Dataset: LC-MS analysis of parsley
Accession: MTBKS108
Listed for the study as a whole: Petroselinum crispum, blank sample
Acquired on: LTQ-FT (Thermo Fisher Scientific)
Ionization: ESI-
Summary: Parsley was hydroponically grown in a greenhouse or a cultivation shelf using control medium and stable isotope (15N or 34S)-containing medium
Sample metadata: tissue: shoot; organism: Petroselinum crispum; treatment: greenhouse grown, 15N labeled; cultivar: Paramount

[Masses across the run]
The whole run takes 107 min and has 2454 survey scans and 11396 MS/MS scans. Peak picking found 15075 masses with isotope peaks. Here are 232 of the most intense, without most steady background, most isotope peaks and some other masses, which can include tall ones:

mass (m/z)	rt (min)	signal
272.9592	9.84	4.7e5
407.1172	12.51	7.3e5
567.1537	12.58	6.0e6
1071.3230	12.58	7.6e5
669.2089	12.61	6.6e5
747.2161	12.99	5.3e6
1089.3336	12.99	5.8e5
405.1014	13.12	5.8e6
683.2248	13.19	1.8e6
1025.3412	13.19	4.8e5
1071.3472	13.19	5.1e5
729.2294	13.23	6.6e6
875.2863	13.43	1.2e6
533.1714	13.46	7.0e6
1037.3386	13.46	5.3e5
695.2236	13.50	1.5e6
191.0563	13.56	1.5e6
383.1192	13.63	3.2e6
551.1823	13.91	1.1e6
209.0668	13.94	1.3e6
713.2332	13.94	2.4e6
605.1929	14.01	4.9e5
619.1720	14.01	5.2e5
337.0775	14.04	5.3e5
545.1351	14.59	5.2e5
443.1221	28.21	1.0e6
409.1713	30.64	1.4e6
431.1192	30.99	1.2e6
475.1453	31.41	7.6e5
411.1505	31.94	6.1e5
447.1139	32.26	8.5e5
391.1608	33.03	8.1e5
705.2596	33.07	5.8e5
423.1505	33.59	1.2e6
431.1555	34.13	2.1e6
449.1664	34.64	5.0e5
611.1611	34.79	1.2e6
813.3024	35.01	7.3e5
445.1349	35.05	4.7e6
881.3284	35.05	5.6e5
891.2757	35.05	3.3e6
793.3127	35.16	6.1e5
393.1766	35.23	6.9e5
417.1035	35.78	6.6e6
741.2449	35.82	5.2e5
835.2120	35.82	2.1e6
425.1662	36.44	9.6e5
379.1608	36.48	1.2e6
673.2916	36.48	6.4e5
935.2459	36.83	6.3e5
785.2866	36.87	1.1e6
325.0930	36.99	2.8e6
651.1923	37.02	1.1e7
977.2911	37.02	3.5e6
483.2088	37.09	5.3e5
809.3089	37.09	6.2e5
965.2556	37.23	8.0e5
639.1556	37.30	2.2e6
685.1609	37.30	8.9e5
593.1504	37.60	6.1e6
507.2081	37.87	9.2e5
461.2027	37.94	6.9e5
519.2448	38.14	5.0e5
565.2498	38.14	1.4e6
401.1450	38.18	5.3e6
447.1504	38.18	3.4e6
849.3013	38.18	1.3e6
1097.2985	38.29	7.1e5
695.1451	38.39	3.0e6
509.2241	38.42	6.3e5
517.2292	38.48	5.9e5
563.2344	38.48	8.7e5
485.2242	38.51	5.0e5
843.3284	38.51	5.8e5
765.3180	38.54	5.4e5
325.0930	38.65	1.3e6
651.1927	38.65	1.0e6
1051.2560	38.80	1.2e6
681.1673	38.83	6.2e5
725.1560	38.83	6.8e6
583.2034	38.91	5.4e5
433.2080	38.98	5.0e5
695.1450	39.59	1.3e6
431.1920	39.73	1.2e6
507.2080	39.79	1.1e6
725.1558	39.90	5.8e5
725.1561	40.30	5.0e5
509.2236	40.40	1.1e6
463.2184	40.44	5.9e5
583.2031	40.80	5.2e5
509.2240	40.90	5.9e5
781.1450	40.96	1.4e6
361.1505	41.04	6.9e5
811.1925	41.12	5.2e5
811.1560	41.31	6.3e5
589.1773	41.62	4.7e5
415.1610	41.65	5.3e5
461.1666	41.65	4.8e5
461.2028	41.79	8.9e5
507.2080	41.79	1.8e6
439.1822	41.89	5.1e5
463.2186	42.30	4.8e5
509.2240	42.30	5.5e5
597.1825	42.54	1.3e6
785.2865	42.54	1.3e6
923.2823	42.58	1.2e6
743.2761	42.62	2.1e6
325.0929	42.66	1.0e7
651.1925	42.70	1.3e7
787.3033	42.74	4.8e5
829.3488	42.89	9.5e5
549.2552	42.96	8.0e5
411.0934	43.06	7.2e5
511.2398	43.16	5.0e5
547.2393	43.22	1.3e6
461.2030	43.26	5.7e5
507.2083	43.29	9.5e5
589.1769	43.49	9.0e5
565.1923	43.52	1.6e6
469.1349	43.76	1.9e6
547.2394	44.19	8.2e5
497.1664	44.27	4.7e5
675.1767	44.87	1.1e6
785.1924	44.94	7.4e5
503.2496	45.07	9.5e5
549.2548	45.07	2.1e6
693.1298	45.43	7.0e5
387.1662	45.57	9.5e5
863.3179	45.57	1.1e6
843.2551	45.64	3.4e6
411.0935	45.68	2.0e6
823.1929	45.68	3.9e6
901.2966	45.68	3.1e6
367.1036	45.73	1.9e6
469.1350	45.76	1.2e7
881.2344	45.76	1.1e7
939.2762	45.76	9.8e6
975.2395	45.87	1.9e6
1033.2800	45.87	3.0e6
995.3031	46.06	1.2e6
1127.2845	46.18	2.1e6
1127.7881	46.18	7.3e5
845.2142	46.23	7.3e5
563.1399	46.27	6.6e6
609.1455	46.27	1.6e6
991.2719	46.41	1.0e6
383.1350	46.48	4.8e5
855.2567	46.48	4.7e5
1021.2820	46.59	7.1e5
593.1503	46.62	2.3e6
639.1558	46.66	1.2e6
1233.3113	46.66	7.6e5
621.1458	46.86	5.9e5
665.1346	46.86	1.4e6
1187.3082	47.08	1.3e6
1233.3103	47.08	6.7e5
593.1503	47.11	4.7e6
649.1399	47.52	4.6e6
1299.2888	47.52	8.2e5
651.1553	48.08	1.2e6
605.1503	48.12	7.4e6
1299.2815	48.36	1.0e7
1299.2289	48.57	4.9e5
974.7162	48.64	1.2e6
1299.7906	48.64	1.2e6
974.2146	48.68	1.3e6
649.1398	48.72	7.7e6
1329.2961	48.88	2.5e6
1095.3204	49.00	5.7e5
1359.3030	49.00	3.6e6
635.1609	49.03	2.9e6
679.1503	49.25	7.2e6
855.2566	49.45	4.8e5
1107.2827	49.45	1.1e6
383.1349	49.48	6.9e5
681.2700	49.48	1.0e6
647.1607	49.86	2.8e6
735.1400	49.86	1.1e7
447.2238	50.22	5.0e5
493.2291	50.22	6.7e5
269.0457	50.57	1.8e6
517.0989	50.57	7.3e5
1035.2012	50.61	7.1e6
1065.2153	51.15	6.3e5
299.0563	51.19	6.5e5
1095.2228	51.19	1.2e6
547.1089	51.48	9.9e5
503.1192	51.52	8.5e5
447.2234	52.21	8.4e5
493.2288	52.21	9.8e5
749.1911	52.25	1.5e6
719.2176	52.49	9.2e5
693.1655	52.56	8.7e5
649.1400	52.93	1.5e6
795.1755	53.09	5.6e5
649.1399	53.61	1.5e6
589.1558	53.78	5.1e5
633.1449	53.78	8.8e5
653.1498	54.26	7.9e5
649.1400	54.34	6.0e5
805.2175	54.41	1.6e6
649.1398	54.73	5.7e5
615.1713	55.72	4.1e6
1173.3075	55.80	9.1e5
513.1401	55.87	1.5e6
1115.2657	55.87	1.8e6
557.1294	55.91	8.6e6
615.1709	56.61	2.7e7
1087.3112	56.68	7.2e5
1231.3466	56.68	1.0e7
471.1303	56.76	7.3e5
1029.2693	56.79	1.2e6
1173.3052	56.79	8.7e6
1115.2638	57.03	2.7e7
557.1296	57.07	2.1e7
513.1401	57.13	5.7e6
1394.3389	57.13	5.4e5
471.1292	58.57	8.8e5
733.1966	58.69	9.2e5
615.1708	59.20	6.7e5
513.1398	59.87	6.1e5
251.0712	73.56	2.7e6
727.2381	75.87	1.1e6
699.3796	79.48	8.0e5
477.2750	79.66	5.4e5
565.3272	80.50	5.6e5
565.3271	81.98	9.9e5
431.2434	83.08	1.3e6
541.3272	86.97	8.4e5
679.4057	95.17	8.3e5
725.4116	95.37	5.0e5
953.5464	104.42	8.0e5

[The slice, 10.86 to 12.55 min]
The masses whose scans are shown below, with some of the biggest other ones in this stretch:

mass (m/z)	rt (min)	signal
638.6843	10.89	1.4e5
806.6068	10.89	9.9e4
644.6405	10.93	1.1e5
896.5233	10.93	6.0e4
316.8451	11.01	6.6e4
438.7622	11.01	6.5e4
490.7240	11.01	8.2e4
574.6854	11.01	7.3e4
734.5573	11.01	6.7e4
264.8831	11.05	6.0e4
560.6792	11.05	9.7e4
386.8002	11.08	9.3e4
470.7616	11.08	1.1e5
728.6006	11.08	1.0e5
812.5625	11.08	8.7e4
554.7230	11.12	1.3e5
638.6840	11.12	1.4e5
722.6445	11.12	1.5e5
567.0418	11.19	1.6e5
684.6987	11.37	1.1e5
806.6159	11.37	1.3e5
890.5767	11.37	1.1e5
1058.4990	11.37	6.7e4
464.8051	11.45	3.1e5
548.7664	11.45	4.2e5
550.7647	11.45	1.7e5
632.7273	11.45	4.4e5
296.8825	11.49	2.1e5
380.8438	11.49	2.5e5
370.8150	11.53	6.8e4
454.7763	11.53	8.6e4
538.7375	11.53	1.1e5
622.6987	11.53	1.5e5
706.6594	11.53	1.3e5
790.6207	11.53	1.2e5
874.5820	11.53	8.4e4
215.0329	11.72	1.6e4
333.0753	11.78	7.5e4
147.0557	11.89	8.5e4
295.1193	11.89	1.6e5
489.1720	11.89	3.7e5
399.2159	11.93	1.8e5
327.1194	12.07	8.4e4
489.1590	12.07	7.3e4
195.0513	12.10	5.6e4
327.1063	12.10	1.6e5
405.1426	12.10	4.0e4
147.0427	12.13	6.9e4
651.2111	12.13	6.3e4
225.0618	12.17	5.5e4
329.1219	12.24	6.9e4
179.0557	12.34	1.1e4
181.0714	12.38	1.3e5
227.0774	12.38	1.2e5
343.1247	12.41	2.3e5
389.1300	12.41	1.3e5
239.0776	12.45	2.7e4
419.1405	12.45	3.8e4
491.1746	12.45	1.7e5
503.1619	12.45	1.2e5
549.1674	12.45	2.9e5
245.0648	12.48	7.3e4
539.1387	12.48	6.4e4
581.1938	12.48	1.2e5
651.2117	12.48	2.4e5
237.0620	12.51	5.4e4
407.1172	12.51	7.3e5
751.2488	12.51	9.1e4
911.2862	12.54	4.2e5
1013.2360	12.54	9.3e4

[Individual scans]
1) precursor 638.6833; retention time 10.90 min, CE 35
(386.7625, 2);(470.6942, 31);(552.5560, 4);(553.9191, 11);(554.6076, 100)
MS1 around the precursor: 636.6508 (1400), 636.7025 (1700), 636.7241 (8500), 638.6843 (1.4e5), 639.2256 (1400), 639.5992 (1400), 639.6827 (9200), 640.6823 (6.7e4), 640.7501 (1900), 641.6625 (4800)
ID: Reads as inorganic or metal-containing ion.

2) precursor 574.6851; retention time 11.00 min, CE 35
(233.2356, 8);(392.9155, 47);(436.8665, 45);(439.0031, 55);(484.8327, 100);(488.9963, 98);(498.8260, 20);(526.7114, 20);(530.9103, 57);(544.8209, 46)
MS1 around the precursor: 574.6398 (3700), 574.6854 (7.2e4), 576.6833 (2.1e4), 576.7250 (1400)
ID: Reads as inorganic or metal-containing ion.

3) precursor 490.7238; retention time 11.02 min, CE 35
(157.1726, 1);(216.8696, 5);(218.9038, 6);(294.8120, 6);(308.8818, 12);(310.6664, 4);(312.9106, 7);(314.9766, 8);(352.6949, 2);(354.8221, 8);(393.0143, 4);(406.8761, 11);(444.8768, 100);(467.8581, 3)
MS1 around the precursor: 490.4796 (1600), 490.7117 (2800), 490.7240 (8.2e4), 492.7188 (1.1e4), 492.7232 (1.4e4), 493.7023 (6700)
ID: Reads as inorganic or metal-containing ion.

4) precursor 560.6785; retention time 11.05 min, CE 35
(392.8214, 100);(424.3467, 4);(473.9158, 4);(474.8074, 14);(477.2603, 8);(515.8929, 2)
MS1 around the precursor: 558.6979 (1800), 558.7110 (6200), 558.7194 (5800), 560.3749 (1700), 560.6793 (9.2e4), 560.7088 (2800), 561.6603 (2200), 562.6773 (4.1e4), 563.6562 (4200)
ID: Reads as inorganic or metal-containing ion.

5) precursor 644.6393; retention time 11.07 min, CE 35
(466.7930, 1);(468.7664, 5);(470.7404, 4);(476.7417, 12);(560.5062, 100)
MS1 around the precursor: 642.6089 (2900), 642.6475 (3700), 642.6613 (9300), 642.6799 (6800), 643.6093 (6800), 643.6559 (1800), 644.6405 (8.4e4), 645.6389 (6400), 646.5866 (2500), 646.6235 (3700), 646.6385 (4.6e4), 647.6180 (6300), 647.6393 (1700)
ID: Reads as inorganic or metal-containing ion.

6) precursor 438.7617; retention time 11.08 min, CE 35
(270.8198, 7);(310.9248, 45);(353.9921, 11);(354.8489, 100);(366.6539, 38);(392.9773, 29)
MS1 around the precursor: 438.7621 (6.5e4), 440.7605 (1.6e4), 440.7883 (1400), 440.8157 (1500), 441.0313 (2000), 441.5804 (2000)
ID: Reads as inorganic or metal-containing ion.

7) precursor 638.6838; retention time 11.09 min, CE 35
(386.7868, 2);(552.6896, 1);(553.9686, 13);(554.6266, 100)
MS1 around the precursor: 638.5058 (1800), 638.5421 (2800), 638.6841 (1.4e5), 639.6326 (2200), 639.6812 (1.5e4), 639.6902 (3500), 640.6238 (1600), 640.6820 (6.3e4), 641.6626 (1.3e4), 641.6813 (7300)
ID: Reads as inorganic or metal-containing ion.

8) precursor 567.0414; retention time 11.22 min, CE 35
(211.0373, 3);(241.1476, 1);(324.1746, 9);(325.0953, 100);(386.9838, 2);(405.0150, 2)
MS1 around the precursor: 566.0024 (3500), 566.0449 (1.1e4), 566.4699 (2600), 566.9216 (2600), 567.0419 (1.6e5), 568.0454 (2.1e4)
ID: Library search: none. Formula candidates: C18H21N2O15P2- 0.16.

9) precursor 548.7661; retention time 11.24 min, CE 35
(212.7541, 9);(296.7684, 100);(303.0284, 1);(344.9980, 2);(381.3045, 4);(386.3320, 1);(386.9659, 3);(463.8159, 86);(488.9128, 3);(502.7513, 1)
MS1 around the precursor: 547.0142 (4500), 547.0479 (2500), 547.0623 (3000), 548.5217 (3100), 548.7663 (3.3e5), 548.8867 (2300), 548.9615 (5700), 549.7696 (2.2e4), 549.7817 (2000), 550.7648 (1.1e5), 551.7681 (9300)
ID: Reads as inorganic or metal-containing ion.

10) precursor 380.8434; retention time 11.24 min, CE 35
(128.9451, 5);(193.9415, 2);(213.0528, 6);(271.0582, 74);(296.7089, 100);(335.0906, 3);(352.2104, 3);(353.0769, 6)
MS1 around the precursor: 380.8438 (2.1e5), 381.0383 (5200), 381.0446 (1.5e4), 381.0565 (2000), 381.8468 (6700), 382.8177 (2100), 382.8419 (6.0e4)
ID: Reads as inorganic or metal-containing ion. A better scan would help confirm this.

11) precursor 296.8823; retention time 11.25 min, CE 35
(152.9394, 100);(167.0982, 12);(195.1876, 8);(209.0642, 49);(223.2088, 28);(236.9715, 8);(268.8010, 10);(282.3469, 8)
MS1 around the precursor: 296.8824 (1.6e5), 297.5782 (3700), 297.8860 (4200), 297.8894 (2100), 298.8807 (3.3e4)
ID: Reads as inorganic or metal-containing ion. A better scan would help confirm this.

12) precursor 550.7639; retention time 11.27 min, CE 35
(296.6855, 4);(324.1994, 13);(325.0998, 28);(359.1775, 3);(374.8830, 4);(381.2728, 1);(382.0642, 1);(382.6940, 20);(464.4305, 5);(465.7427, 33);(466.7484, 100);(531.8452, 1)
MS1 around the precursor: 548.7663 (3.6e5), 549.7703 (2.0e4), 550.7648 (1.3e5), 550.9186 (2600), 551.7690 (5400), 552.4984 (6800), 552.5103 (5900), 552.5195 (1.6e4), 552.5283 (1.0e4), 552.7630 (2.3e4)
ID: Reads as inorganic or metal-containing ion.

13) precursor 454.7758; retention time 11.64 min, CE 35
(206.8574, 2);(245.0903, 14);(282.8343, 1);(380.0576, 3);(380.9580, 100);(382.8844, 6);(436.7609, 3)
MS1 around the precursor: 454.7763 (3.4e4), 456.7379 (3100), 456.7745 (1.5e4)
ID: Reads as inorganic or metal-containing ion.

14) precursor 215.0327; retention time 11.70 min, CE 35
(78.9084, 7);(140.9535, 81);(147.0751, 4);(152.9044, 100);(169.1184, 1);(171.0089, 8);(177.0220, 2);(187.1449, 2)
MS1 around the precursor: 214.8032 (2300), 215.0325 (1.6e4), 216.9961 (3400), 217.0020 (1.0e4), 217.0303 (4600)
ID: Ion formula probably C5H12O7P-. Much of the strong signal is not assigned to this ion.

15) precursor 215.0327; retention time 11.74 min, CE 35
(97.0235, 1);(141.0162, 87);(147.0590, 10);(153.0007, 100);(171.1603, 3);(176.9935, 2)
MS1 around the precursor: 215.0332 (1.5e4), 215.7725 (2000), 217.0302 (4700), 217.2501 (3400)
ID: Ion formula probably C5H12O7P-. A better scan would help confirm this. Much of the strong signal is not assigned to this ion.

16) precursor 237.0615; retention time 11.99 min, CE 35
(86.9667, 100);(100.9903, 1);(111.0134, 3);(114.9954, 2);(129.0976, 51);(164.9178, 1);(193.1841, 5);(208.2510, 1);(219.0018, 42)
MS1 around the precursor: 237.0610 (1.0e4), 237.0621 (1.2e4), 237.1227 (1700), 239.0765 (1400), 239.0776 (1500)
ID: Ion formula probably C8H13O8-. Much of the strong signal is not assigned to this ion. The spectrum may be mixed.

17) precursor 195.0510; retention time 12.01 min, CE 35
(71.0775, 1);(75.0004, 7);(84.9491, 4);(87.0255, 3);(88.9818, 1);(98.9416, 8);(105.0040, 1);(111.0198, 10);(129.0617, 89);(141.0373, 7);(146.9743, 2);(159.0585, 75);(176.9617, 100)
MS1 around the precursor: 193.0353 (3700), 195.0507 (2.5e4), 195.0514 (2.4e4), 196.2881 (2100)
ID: Ion formula probably C6H11O7-. A better scan would help confirm this. Much of the strong signal is not assigned to this ion.

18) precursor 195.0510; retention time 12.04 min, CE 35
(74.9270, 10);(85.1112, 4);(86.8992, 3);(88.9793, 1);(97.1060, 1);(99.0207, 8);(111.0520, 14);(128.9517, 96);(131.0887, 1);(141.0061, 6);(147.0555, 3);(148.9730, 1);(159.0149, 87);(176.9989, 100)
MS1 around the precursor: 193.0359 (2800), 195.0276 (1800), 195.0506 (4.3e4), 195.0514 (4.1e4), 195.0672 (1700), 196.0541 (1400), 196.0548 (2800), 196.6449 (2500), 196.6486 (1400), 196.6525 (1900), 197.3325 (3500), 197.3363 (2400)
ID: Ion formula probably C6H11O7-. A better scan would help confirm this. Much of the strong signal is not assigned to this ion. The spectrum may be mixed.

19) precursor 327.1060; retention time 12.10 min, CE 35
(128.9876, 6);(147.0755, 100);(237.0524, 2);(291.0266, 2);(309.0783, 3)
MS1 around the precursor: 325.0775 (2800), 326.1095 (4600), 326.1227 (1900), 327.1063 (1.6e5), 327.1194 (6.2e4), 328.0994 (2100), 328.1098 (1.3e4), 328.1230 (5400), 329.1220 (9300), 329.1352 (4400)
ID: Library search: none. No confident formula.

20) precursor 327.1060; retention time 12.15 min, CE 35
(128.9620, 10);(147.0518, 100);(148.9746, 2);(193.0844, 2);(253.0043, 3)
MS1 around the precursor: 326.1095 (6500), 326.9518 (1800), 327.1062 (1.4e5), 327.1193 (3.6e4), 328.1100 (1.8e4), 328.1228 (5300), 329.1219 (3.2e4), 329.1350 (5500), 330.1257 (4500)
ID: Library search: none. No confident formula.

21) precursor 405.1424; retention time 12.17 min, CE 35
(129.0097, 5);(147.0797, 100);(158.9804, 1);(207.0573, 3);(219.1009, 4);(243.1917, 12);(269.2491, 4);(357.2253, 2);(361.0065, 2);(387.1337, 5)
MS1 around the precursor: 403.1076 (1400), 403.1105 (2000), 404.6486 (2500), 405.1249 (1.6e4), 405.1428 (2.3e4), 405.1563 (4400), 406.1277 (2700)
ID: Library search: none. No confident formula.

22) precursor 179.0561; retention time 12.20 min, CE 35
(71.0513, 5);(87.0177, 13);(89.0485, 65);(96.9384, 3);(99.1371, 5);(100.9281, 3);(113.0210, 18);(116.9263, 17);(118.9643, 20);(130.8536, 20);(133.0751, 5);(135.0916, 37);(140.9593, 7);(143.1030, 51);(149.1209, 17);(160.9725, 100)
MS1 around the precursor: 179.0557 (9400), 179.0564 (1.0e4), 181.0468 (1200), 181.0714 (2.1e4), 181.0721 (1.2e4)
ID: Ion formula probably C6H11O6-. Much of the strong signal is not assigned to this ion.

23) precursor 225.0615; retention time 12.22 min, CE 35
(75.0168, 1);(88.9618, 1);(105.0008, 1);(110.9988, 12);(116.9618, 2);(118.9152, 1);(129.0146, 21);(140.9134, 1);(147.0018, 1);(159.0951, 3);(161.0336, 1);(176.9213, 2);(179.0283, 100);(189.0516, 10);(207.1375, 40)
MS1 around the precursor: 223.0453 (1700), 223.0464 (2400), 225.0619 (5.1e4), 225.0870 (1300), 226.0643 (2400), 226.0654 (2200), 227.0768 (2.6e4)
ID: Ion formula probably C7H13O8-. Much of the strong signal is not assigned to this ion.

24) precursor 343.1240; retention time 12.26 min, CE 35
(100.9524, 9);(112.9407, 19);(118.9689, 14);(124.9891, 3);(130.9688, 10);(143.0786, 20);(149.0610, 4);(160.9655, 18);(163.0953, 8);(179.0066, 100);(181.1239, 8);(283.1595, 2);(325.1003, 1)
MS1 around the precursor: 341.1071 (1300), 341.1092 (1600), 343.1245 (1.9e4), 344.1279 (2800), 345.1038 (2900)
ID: Ion formula probably C12H23O11-. A better scan would help confirm this. Much of the strong signal is not assigned to this ion.

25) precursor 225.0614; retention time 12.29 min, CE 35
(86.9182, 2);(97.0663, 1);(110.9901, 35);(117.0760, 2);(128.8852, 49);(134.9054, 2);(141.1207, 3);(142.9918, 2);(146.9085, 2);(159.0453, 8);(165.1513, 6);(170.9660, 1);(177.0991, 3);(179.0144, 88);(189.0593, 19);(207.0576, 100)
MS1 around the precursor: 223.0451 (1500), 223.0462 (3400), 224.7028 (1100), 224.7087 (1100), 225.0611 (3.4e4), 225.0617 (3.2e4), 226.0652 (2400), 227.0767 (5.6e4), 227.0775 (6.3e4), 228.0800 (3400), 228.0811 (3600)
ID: Ion formula probably C7H13O8-. A better scan would help confirm this. Much of the strong signal is not assigned to this ion. The spectrum may be mixed.

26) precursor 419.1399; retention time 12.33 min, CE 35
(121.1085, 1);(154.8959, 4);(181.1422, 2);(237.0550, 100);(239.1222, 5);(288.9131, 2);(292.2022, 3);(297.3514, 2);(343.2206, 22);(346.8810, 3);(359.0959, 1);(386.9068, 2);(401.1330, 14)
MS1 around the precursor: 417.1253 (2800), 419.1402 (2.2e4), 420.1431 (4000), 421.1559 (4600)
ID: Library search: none. Formula candidates: C15H23N4O10- 0.10.

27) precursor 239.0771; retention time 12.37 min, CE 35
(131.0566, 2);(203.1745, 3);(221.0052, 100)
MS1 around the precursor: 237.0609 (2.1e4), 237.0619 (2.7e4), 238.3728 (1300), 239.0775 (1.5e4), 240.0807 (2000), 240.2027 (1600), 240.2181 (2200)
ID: Ion formula C8H15O8-; adduct and structure open. A better scan would help confirm this. Much of the strong signal is not assigned to this ion.

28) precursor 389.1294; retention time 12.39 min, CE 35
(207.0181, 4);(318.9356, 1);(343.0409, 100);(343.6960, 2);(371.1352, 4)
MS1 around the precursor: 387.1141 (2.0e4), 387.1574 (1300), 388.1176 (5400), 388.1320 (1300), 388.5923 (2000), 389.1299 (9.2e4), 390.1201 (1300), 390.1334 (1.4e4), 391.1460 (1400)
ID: Ion formula probably C13H25O13-. This ion alone may not settle the call. Much of the strong signal is not assigned to this ion.

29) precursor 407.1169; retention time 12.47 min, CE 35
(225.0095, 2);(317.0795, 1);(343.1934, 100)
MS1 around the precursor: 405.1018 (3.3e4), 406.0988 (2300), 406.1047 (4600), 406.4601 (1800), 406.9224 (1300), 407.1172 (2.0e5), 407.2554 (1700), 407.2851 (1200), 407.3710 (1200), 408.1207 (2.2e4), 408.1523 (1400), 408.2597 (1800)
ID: Ion formula probably C20H23O7S-. A better scan would help confirm this. Much of the strong signal is not assigned to this ion.

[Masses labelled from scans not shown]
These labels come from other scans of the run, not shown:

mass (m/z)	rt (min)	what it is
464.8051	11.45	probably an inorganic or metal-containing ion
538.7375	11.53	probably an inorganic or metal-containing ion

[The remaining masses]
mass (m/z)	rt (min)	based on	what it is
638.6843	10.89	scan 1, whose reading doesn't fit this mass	unknown
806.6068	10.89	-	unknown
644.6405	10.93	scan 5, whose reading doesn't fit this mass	unknown
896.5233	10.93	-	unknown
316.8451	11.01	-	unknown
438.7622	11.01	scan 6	probably an inorganic or metal-containing ion
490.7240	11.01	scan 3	probably an inorganic or metal-containing ion
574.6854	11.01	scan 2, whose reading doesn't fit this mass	unknown
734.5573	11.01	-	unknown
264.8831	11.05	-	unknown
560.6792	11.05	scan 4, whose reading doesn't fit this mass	unknown
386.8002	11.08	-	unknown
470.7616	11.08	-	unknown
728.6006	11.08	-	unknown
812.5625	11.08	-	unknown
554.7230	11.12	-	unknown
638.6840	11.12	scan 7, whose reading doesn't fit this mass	unknown
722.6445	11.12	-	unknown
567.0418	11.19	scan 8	unknown
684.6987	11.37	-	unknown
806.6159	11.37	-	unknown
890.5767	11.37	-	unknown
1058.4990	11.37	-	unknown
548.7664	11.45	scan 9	probably an inorganic or metal-containing ion
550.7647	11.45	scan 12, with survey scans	probably an isotope peak of 548.7664
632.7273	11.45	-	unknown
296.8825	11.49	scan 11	probably an inorganic or metal-containing ion
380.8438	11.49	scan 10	probably an inorganic or metal-containing ion
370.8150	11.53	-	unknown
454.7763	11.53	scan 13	probably an inorganic or metal-containing ion
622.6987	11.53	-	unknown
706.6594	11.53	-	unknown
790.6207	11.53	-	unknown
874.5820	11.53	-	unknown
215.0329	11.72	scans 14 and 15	tentatively C5H12O7P- (the spectrum may be mixed)
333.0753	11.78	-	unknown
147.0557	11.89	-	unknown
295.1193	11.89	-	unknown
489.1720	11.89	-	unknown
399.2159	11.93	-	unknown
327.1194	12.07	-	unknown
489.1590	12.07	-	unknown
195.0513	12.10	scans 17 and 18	tentatively C6H11O7- (the spectrum may be mixed)
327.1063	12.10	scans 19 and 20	unknown
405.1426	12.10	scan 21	unknown
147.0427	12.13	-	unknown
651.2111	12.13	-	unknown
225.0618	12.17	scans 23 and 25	tentatively C7H13O8- (the spectrum may be mixed)
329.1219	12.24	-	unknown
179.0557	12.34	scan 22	tentatively C6H11O6- (the spectrum may be mixed)
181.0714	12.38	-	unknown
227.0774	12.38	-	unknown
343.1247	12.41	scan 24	tentatively C12H23O11- (the spectrum may be mixed)
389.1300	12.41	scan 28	tentatively C13H25O13- (the spectrum may be mixed)
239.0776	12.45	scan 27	probably C8H15O8- (the spectrum may be mixed)
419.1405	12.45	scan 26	unknown
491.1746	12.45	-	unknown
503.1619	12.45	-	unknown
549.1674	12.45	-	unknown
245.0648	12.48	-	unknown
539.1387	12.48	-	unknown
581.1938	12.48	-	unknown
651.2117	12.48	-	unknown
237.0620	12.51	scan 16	tentatively C8H13O8- (the spectrum may be mixed)
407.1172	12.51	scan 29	tentatively C20H23O7S- (the spectrum may be mixed)
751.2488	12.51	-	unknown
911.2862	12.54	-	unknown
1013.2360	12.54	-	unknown